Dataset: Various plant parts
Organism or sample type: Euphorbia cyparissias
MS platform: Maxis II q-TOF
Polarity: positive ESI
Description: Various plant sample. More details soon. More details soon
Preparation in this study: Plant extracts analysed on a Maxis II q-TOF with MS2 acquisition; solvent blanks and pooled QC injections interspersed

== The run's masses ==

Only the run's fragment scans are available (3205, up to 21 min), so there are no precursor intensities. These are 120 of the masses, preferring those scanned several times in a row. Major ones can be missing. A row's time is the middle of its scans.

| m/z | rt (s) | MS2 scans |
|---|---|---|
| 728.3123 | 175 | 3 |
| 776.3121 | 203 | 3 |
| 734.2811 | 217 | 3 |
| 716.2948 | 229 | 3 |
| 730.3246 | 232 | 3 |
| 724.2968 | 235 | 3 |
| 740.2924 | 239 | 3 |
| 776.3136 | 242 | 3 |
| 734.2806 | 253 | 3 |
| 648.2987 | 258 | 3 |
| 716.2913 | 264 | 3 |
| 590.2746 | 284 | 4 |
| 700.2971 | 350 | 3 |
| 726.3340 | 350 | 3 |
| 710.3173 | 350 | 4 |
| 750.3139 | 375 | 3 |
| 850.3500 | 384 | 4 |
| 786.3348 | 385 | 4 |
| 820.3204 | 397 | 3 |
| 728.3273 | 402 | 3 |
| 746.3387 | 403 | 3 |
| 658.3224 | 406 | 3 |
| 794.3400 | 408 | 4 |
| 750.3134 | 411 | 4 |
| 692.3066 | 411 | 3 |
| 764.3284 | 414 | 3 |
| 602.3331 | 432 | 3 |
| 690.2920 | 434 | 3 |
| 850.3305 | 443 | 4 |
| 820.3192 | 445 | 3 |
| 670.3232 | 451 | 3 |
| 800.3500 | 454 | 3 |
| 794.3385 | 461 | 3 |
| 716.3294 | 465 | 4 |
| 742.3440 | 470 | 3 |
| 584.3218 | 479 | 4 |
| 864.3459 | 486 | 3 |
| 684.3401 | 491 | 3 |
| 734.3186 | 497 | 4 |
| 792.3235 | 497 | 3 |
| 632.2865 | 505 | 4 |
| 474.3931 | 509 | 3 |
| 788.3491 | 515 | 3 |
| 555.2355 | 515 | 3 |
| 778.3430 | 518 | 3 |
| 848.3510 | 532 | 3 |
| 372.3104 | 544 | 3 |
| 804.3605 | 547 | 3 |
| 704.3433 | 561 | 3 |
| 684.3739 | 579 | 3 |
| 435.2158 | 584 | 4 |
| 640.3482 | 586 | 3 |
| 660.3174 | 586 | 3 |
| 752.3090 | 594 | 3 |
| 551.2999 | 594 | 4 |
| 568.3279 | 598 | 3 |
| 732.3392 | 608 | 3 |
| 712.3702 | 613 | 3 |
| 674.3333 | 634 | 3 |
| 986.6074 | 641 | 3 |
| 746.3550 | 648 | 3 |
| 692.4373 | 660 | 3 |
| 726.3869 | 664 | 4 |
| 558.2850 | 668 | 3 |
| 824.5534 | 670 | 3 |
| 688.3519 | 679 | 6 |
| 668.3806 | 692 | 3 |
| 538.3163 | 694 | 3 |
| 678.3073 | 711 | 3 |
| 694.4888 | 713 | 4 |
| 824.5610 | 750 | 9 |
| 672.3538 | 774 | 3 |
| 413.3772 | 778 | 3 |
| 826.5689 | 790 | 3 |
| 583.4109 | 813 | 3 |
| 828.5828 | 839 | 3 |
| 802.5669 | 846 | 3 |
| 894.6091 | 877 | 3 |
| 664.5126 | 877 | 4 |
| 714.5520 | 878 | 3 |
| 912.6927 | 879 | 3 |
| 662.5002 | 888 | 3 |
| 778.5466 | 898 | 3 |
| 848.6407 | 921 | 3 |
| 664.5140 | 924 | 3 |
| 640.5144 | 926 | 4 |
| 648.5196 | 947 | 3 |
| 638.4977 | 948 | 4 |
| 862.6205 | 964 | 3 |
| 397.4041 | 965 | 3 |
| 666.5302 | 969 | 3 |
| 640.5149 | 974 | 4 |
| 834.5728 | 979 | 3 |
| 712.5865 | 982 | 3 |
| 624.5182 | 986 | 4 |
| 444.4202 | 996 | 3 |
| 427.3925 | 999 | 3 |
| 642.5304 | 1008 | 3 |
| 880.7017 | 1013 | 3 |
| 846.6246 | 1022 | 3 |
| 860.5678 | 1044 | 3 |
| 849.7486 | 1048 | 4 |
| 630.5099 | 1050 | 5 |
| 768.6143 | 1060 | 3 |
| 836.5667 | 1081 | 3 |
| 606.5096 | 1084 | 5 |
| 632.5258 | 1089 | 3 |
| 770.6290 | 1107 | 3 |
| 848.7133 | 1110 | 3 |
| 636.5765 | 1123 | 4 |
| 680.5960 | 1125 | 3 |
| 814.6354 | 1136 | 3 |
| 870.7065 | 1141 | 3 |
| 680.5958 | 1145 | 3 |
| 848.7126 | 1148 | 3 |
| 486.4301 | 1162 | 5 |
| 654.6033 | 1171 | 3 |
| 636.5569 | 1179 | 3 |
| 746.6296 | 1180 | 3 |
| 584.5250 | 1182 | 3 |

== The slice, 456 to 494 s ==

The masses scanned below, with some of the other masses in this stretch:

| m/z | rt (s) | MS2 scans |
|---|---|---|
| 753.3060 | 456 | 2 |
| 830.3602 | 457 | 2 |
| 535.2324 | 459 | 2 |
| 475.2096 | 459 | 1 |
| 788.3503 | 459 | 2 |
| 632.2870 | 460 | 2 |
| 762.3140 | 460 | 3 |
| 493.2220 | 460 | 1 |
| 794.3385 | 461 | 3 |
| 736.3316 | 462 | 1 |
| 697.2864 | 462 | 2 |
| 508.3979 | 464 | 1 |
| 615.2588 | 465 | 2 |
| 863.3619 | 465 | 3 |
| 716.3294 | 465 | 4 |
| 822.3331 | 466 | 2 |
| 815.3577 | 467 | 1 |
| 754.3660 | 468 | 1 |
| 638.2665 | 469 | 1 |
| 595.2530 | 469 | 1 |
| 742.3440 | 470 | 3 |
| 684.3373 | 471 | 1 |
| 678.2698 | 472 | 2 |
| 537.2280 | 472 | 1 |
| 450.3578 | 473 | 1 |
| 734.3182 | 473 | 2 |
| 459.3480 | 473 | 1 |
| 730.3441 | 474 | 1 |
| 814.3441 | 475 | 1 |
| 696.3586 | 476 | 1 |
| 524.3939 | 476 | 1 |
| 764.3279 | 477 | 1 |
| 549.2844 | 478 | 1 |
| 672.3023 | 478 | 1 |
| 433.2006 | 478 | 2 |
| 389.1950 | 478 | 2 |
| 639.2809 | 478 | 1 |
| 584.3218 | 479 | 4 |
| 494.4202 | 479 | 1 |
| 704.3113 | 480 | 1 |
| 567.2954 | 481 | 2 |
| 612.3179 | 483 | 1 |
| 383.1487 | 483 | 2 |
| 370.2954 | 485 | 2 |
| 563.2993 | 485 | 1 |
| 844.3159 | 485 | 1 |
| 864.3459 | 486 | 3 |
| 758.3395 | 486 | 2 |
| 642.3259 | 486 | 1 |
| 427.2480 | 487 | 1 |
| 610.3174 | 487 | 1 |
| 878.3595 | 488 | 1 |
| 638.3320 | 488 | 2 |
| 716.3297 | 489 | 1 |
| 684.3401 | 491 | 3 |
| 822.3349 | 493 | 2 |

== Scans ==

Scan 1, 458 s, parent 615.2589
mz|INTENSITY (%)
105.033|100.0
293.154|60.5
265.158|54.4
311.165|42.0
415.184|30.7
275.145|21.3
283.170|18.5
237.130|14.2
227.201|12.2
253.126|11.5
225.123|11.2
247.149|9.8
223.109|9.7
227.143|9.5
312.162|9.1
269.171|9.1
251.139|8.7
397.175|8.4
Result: Ion formula C36H39O9+; adduct and structure open. Class: Prenol lipids.
Fragment ions: 105.033 = C7H5O+; 227.143 = C16H19O+; 227.201 = C14H27O2+; 247.149 = C19H19+; 253.126 = C10H21O7+; 265.158 = C19H21O+; 283.170 = C19H23O2+; 293.154 = C20H21O2+; 311.165 = C20H23O3+

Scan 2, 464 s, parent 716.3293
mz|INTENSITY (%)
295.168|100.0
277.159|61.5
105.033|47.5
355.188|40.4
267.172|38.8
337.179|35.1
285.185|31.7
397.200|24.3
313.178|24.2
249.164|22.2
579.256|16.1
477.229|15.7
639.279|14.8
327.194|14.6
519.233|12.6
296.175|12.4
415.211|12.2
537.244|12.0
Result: C37H50NO13+; most likely C37H46O13 as [M+NH4]+. No structure assigned.
Fragment ions: 105.033 = C7H5O+; 249.164 = C19H21+; 267.172 = C19H23O+; 277.159 = C20H21O+; 285.185 = C19H25O2+; 295.168 = C20H23O2+; 296.175 = C20H24O2+•; 313.178 = C20H25O3+; 327.194 = C21H27O3+; 337.179 = C22H25O3+; 355.188 = C22H27O4+; 397.200 = C24H29O5+; 415.211 = C24H31O6+; 477.229 = C29H33O6+; 519.233 = C23H37NO12+•; 537.244 = C31H37O8+; 579.256 = C33H39O9+; 639.279 = C35H43O11+ loss of C2H7NO2

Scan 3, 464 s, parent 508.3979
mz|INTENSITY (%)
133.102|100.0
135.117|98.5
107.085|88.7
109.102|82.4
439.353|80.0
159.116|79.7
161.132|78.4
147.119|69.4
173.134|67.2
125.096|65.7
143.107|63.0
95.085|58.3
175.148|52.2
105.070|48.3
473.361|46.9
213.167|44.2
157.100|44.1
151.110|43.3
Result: C30H54NO5+; most likely C30H50O5 as [M+NH4]+. No structure assigned.
Fragment ions: 95.085 = C7H11+; 105.070 = C8H9+; 107.085 = C8H11+; 109.102 = C8H13+; 125.096 = C8H13O+; 133.102 = C10H13+; 135.117 = C10H15+; 143.107 = C8H15O2+; 159.116 = C12H15+; 161.132 = C12H17+; 175.148 = C13H19+; 473.361 = C30H49O4+ loss of H2O + NH3

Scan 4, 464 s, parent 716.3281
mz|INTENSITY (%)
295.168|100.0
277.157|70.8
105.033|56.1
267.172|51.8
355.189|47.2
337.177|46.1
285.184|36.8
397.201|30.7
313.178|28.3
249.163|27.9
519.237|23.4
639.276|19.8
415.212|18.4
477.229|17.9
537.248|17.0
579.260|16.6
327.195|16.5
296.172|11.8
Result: C37H50NO13+; most likely C37H46O13 as [M+NH4]+. No structure assigned.
Fragment ions: 105.033 = C7H5O+; 249.163 = C19H21+; 267.172 = C19H23O+; 277.157 = C20H21O+; 285.184 = C19H25O2+; 295.168 = C20H23O2+; 313.178 = C20H25O3+; 327.195 = C21H27O3+; 337.177 = C22H25O3+; 355.189 = C22H27O4+; 397.201 = C24H29O5+; 415.212 = C24H31O6+; 477.229 = C29H33O6+; 519.237 = C31H35O7+; 537.248 = C31H37O8+; 579.260 = C33H39O9+; 639.276 = C35H43O11+ loss of C2H7NO2

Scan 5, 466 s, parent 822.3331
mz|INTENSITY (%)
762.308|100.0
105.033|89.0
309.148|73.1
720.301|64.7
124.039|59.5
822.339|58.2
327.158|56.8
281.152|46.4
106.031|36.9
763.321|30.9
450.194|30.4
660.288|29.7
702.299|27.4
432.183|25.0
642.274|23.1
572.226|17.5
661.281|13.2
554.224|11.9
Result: C43H52NO15+; most likely C43H51NO15 as [M+H]+. No structure assigned.
Fragment ions: 105.033 = C7H5O+; 124.039 = C6H6NO2+; 281.152 = C19H21O2+; 309.148 = C20H21O3+; 327.158 = C20H23O4+; 554.224 = C26H36NO12+; 572.226 = C33H34NO8+; 702.299 = C40H46O11+•; 720.301 = C39H46NO12+; 762.308 = C41H48NO13+ loss of C2H4O2; 763.321 = C41H49NO13+•; 822.339 = C43H52NO15+ (precursor)

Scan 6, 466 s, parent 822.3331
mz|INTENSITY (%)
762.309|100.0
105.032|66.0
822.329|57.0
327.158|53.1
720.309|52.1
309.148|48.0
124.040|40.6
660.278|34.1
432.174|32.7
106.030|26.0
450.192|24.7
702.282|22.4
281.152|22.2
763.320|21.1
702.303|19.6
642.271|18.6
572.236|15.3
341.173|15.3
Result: C43H52NO15+; most likely C43H51NO15 as [M+H]+. No structure assigned.
Fragment ions: 106.030 = C6H4NO+; 124.040 = C6H6NO2+; 281.152 = C19H21O2+; 309.148 = C20H21O3+; 327.158 = C20H23O4+; 341.173 = C21H25O4+; 450.192 = C26H28NO6+; 572.236 = C26H38NO13+; 642.271 = C37H40NO9+; 660.278 = C37H42NO10+; 702.303 = C40H46O11+•; 720.309 = C40H48O12+•; 762.309 = C41H48NO13+ loss of C2H4O2; 763.320 = C41H49NO13+•; 822.329 = C43H52NO15+ (precursor)

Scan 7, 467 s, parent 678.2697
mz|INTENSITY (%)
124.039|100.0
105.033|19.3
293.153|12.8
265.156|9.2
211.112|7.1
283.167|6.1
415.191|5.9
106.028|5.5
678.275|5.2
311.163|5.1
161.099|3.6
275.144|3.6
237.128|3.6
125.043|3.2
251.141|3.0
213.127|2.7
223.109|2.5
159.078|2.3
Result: C40H40NO9+; most likely C40H39NO9 as [M+H]+. No structure assigned. Class: Prenol lipids.
Fragment ions: 105.033 = C7H5O+; 106.028 = C6H4NO+; 124.039 = C6H6NO2+; 211.112 = C15H15O+; 293.153 = C20H21O2+; 311.163 = C20H23O3+; 415.191 = C27H27O4+; 678.275 = C40H40NO9+ (precursor)

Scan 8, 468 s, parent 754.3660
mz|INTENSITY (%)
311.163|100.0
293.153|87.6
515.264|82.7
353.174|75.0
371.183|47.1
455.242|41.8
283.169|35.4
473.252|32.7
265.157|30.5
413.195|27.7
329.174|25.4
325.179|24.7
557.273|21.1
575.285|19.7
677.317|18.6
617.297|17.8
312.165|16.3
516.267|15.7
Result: Formula candidates: C37H56NO15+, score 0.10. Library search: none.

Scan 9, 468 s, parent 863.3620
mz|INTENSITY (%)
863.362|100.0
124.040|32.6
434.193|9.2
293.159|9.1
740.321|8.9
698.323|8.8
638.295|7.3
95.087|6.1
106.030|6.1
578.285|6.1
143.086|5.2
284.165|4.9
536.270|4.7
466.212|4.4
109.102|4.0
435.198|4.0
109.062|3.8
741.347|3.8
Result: Tentative composition C45H55N2O15+. Another ion of the same compound would help confirm this.
Fragment ions: 95.087 = C7H11+; 109.102 = C8H13+; 124.040 = C6H6NO2+; 143.086 = C11H11+; 284.165 = C18H22NO2+; 293.159 = C13H25O7+; 434.193 = C33H24N+; 466.212 = C16H36NO14+; 536.270 = C24H42NO12+; 698.323 = C37H48NO12+; 863.362 = C45H55N2O15+ (precursor)

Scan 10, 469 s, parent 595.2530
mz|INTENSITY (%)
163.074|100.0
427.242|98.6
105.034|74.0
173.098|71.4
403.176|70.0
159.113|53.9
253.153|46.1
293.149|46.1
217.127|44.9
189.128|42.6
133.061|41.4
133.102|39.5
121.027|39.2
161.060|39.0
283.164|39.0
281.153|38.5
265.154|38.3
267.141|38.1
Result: By mass alone: 133.102 C10H13+. Formula: undetermined. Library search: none.

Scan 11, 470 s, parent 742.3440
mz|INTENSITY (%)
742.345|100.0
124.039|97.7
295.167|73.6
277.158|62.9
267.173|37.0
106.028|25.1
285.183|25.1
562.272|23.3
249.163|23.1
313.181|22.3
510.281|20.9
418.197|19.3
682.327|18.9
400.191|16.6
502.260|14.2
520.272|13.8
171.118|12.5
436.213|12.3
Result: C39H52NO13+; most likely C39H51NO13 as [M+H]+. No structure assigned. This scan alone may not settle the call.
Fragment ions: 106.028 = C6H4NO+; 124.039 = C6H6NO2+; 171.118 = C13H15+; 249.163 = C19H21+; 267.173 = C19H23O+; 277.158 = C20H21O+; 285.183 = C19H25O2+; 295.167 = C20H23O2+; 313.181 = C20H25O3+; 400.191 = C26H26NO3+; 418.197 = C23H30O7+•; 436.213 = C26H30NO5+; 502.260 = C31H36NO5+; 510.281 = C27H42O9+•; 562.272 = C37H38O5+•; 682.327 = C37H48NO11+ loss of C2H4O2; 742.345 = C39H52NO13+ (precursor)

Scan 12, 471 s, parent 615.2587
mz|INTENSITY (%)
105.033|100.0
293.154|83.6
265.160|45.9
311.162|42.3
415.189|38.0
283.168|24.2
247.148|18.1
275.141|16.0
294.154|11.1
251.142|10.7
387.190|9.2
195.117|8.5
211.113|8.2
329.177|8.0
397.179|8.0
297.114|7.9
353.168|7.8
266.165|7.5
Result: Ion formula C36H39O9+; adduct and structure open. Class: Prenol lipids.
Fragment ions: 105.033 = C7H5O+; 195.117 = C15H15+; 211.113 = C15H15O+; 247.148 = C19H19+; 251.142 = C18H19O+; 265.160 = C19H21O+; 275.141 = C20H19O+; 283.168 = C19H23O2+; 293.154 = C20H21O2+; 297.114 = C18H17O4+; 311.162 = C20H23O3+; 329.177 = C20H25O4+; 397.179 = C27H25O3+; 415.189 = C27H27O4+

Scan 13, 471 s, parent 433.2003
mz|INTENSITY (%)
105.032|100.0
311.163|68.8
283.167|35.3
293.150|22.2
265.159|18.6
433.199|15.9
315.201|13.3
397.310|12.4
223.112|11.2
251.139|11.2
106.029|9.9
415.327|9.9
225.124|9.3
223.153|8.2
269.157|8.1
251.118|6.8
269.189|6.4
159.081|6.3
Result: C27H29O5+; most likely C27H28O5 as [M+H]+. No structure assigned.
Fragment ions: 105.032 = C7H5O+; 159.081 = C11H11O+; 223.112 = C16H15O+; 265.159 = C19H21O+; 269.189 = C19H25O+; 311.163 = C20H23O3+; 433.199 = C27H29O5+ (precursor)

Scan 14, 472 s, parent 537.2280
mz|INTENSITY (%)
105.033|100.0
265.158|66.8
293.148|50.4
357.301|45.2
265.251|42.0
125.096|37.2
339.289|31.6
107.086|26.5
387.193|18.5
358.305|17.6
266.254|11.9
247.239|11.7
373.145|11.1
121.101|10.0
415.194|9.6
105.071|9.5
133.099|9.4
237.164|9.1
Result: By mass alone: 121.101 C9H13+, 107.086 C8H11+, 105.071 C8H9+. Formula: undetermined. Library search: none.

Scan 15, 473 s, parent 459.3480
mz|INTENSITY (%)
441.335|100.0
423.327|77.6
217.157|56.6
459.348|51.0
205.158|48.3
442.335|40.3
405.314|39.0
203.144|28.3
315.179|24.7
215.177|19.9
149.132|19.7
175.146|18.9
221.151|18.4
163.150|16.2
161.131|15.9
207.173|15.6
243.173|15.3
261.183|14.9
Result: Ion formula C29H47O4+; adduct and structure open.
Fragment ions: 149.132 = C11H17+; 203.144 = C14H19O+; 205.158 = C14H21O+; 207.173 = C14H23O+; 243.173 = C17H23O+; 261.183 = C17H25O2+; 405.314 = C29H41O+ loss of 3 H2O; 423.327 = C29H43O2+ loss of 2 H2O; 441.335 = C29H45O3+ loss of H2O; 459.348 = C29H47O4+ (precursor)

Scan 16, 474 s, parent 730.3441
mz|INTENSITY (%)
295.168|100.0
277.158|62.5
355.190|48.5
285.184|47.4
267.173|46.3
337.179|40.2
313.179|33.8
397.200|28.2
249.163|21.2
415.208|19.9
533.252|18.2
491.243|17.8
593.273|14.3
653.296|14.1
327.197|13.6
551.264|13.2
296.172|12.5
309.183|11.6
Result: Tentative composition C38H52NO13+.
Fragment ions: 249.163 = C19H21+; 267.173 = C19H23O+; 277.158 = C20H21O+; 285.184 = C19H25O2+; 295.168 = C20H23O2+; 309.183 = C21H25O2+; 313.179 = C20H25O3+; 327.197 = C21H27O3+; 337.179 = C22H25O3+; 355.190 = C22H27O4+; 397.200 = C24H29O5+; 491.243 = C30H35O6+; 533.252 = C32H37O7+; 551.264 = C32H39O8+; 593.273 = C34H41O9+; 653.296 = C36H45O11+ loss of C2H7NO2

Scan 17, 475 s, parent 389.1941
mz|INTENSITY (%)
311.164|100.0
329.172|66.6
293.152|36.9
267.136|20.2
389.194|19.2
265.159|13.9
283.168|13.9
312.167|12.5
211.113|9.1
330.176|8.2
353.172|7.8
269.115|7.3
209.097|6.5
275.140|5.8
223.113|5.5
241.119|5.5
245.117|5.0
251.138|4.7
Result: C22H29O6+; most likely C22H28O6 as [M+H]+. No structure assigned. Class: Prenol lipids.
Fragment ions: 209.097 = C15H13O+; 211.113 = C15H15O+; 223.113 = C16H15O+; 245.117 = C15H17O3+; 265.159 = C19H21O+; 267.136 = C18H19O2+; 283.168 = C19H23O2+; 293.152 = C20H21O2+; 311.164 = C20H23O3+ loss of C2H6O3; 329.172 = C20H25O4+ loss of C2H4O2; 353.172 = C22H25O4+ loss of 2 H2O; 389.194 = C22H29O6+ (precursor)

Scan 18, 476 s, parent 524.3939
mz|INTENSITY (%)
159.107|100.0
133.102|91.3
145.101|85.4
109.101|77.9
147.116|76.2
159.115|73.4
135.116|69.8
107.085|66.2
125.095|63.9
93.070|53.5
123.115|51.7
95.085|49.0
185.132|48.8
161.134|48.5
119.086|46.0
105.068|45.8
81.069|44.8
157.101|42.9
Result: C30H54NO6+; most likely C30H50O6 as [M+NH4]+. No structure assigned.
Fragment ions: 81.069 = C6H9+; 93.070 = C7H9+; 95.085 = C7H11+; 107.085 = C8H11+; 109.101 = C8H13+; 119.086 = C9H11+; 125.095 = C8H13O+; 133.102 = C10H13+; 135.116 = C10H15+; 145.101 = C11H13+; 147.116 = C11H15+; 157.101 = C12H13+; 185.132 = C14H17+

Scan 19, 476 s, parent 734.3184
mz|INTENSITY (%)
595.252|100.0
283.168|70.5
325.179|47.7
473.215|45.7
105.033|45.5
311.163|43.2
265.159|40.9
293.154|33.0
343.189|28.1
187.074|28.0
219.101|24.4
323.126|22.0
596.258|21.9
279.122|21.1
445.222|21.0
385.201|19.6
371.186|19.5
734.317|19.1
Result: [M+NH4]+ of C40H44O12; a weak lead is C=C1C(OC(=O)c2ccccc2)C(OC(C)=O)C(=O)C(C)(C)C=CC(C)C(=O)C2(OC(C)=O)CC(C)C(OC(=O)c3ccccc3)C2C1OC(C)=O or something close to it.
Fragment ions: 105.033 = C7H5O+; 187.074 = C12H11O2+; 219.101 = C13H15O3+; 265.159 = C19H21O+; 279.122 = C15H19O5+; 283.168 = C19H23O2+; 293.154 = C20H21O2+; 311.163 = C20H23O3+; 323.126 = C20H19O4+; 325.179 = C21H25O3+; 343.189 = C21H27O4+; 371.186 = C22H27O5+; 385.201 = C23H29O5+; 445.222 = C25H33O7+; 473.215 = C26H33O8+; 595.252 = C33H39O10+; 734.317 = C40H48NO12+ (precursor)

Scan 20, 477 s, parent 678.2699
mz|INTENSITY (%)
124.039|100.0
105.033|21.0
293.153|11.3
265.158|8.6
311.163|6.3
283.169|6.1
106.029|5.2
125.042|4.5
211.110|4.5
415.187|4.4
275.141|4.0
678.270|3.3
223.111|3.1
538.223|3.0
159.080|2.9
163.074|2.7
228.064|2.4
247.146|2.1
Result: C40H40NO9+; most likely C40H39NO9 as [M+H]+. No structure assigned. Class: Prenol lipids.
Fragment ions: 105.033 = C7H5O+; 106.029 = C6H4NO+; 124.039 = C6H6NO2+; 211.110 = C15H15O+; 265.158 = C19H21O+; 275.141 = C20H19O+; 283.169 = C19H23O2+; 293.153 = C20H21O2+; 311.163 = C20H23O3+; 678.270 = C40H40NO9+ (precursor)

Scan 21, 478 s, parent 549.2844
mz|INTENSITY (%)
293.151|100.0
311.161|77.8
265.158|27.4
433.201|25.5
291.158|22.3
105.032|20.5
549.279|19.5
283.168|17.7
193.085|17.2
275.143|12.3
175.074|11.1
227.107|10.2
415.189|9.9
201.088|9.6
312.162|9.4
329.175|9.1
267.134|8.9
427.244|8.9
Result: Ion formula C33H41O7+; adduct and structure open.

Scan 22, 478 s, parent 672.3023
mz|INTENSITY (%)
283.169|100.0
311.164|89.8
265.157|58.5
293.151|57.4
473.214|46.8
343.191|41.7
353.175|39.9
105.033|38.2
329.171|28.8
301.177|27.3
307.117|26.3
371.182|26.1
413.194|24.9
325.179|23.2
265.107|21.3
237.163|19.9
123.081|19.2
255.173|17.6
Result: [M+NH4]+ of C35H42O12; a weak lead is C=C1C(OC(C)=O)C(OC(C)=O)C(=O)C(C)(C)C=CC(C)C(=O)C2(OC(C)=O)CC(C)C(OC(C)=O)C2C1OC(=O)c1ccccc1 or something close to it.
Fragment ions: 105.033 = C7H5O+; 123.081 = C8H11O+; 237.163 = C18H21+; 255.173 = C18H23O+; 265.107 = C14H17O5+; 265.157 = C19H21O+; 283.169 = C19H23O2+; 307.117 = C16H19O6+; 311.164 = C20H23O3+; 325.179 = C21H25O3+; 343.191 = C21H27O4+; 353.175 = C22H25O4+; 371.182 = C22H27O5+; 413.194 = C24H29O6+; 473.214 = C26H33O8+

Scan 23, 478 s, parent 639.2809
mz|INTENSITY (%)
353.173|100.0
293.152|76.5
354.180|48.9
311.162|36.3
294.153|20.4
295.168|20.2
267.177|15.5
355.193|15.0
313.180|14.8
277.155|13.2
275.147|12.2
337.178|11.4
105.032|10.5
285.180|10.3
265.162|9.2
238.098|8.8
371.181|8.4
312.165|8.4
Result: Tentative composition C35H43O11+.
Fragment ions: 275.147 = C13H23O6+; 293.152 = C20H21O2+; 295.168 = C20H23O2+; 311.162 = C20H23O3+; 313.180 = C20H25O3+; 337.178 = C22H25O3+; 353.173 = C22H25O4+; 354.180 = C22H26O4+•; 355.193 = C22H27O4+

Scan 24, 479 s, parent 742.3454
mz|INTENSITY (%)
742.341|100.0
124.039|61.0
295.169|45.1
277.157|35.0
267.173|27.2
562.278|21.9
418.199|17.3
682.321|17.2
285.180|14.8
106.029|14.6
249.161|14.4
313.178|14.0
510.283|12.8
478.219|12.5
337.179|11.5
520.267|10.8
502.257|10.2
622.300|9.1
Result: Tentative composition C39H52NO13+. This scan alone may not settle the call.
Fragment ions: 106.029 = C6H4NO+; 124.039 = C6H6NO2+; 267.173 = C19H23O+; 277.157 = C20H21O+; 295.169 = C20H23O2+; 313.178 = C20H25O3+; 337.179 = C22H25O3+; 418.199 = C26H28NO4+; 502.257 = C31H36NO5+; 510.283 = C30H40NO6+; 520.267 = C31H38NO6+; 562.278 = C33H40NO7+; 622.300 = C35H44NO9+; 682.321 = C37H48NO11+ loss of C2H4O2; 742.341 = C39H52NO13+ (precursor)

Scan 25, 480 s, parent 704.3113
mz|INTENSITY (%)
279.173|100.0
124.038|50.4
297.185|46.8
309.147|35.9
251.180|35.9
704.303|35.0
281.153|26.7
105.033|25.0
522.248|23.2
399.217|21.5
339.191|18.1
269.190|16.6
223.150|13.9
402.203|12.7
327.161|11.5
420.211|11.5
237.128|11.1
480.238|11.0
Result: Formula candidates: C32H50NO16+, score 0.46. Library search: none.

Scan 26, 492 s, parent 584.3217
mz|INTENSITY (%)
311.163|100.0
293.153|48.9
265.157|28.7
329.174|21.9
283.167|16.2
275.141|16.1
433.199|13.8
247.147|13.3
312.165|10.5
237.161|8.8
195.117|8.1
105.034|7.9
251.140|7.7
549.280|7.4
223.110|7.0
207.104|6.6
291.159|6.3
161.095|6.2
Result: C33H46NO8+; most likely C33H42O8 as [M+NH4]+. No structure assigned. Class: Prenol lipids.
Fragment ions: 105.034 = C7H5O+; 161.095 = C11H13O+; 195.117 = C15H15+; 223.110 = C16H15O+; 247.147 = C19H19+; 265.157 = C19H21O+; 275.141 = C20H19O+; 283.167 = C19H23O2+; 291.159 = C17H23O4+; 293.153 = C20H21O2+; 311.163 = C20H23O3+; 329.174 = C20H25O4+

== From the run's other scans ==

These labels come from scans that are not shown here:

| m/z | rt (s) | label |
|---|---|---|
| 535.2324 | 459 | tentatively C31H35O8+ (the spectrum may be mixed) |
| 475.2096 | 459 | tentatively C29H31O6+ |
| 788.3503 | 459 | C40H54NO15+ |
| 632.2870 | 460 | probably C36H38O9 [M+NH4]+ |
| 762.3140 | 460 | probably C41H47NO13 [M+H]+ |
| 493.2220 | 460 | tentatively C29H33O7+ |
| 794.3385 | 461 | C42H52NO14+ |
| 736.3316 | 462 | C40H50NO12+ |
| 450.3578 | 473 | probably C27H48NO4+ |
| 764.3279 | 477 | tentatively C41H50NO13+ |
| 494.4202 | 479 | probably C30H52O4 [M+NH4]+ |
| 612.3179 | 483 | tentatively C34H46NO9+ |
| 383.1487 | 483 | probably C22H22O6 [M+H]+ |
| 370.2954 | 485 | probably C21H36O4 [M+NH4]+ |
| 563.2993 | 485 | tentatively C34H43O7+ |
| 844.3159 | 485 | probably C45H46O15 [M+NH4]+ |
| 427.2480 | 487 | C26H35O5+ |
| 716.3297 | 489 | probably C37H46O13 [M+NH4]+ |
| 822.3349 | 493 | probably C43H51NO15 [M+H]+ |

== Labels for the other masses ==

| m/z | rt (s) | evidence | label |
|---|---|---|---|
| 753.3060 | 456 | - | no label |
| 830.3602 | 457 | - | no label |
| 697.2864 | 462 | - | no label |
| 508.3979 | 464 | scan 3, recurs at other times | probably C30H50O5 [M+NH4]+ (perhaps background, or a peak's tail) |
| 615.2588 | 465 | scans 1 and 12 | C36H39O9+ |
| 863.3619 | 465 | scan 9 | tentatively C45H55N2O15+ |
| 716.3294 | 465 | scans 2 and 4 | probably C37H46O13 [M+NH4]+ |
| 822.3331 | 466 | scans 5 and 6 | probably C43H51NO15 [M+H]+ |
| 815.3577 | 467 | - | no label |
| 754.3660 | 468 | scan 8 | no label |
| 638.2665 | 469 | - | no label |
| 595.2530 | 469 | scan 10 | no label |
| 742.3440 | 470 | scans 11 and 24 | probably C39H51NO13 [M+H]+ |
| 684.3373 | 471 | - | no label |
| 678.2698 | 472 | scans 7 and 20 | probably C40H39NO9 [M+H]+ |
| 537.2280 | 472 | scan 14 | no label |
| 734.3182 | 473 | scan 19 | tentatively C=C1C(OC(=O)c2ccccc2)C(OC(C)=O)C(=O)C(C)(C)C=CC(C)C(=O)C2(OC(C)=O)CC(C)C(OC(=O)c3ccccc3)C2C1OC(C)=O or an isomer, C40H44O12 [M+NH4]+ |
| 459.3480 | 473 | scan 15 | C29H47O4+ |
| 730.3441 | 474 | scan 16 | tentatively C38H52NO13+ |
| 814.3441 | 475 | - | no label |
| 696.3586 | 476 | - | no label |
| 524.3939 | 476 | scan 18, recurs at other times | probably C30H50O6 [M+NH4]+ (perhaps background, or a peak's tail) |
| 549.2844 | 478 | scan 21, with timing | probably [M+H-H2O]+ of the molecule that gives 584.3218 (C33H42O8) |
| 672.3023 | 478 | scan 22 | tentatively C=C1C(OC(C)=O)C(OC(C)=O)C(=O)C(C)(C)C=CC(C)C(=O)C2(OC(C)=O)CC(C)C(OC(C)=O)C2C1OC(=O)c1ccccc1 or an isomer, C35H42O12 [M+NH4]+ |
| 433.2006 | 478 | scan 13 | probably C27H28O5 [M+H]+ |
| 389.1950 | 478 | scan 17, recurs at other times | probably C22H28O6 [M+H]+ (perhaps background, or a peak's tail) |
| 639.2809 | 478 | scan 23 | tentatively C35H43O11+ |
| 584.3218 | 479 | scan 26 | probably C33H42O8 [M+NH4]+ |
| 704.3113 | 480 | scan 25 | no label |
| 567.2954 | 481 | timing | probably [M+H]+ of the molecule that gives 584.3218 (C33H42O8) |
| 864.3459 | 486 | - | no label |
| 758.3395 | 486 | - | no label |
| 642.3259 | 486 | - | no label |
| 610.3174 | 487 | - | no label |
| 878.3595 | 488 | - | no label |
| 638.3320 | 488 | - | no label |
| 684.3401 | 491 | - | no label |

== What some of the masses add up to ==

- At 479 s, 3 masses probably come from one molecule, C33H42O8: 584.3218 [M+NH4]+, 567.2954 [M+H]+ and 549.2844 [M+H-H2O]+.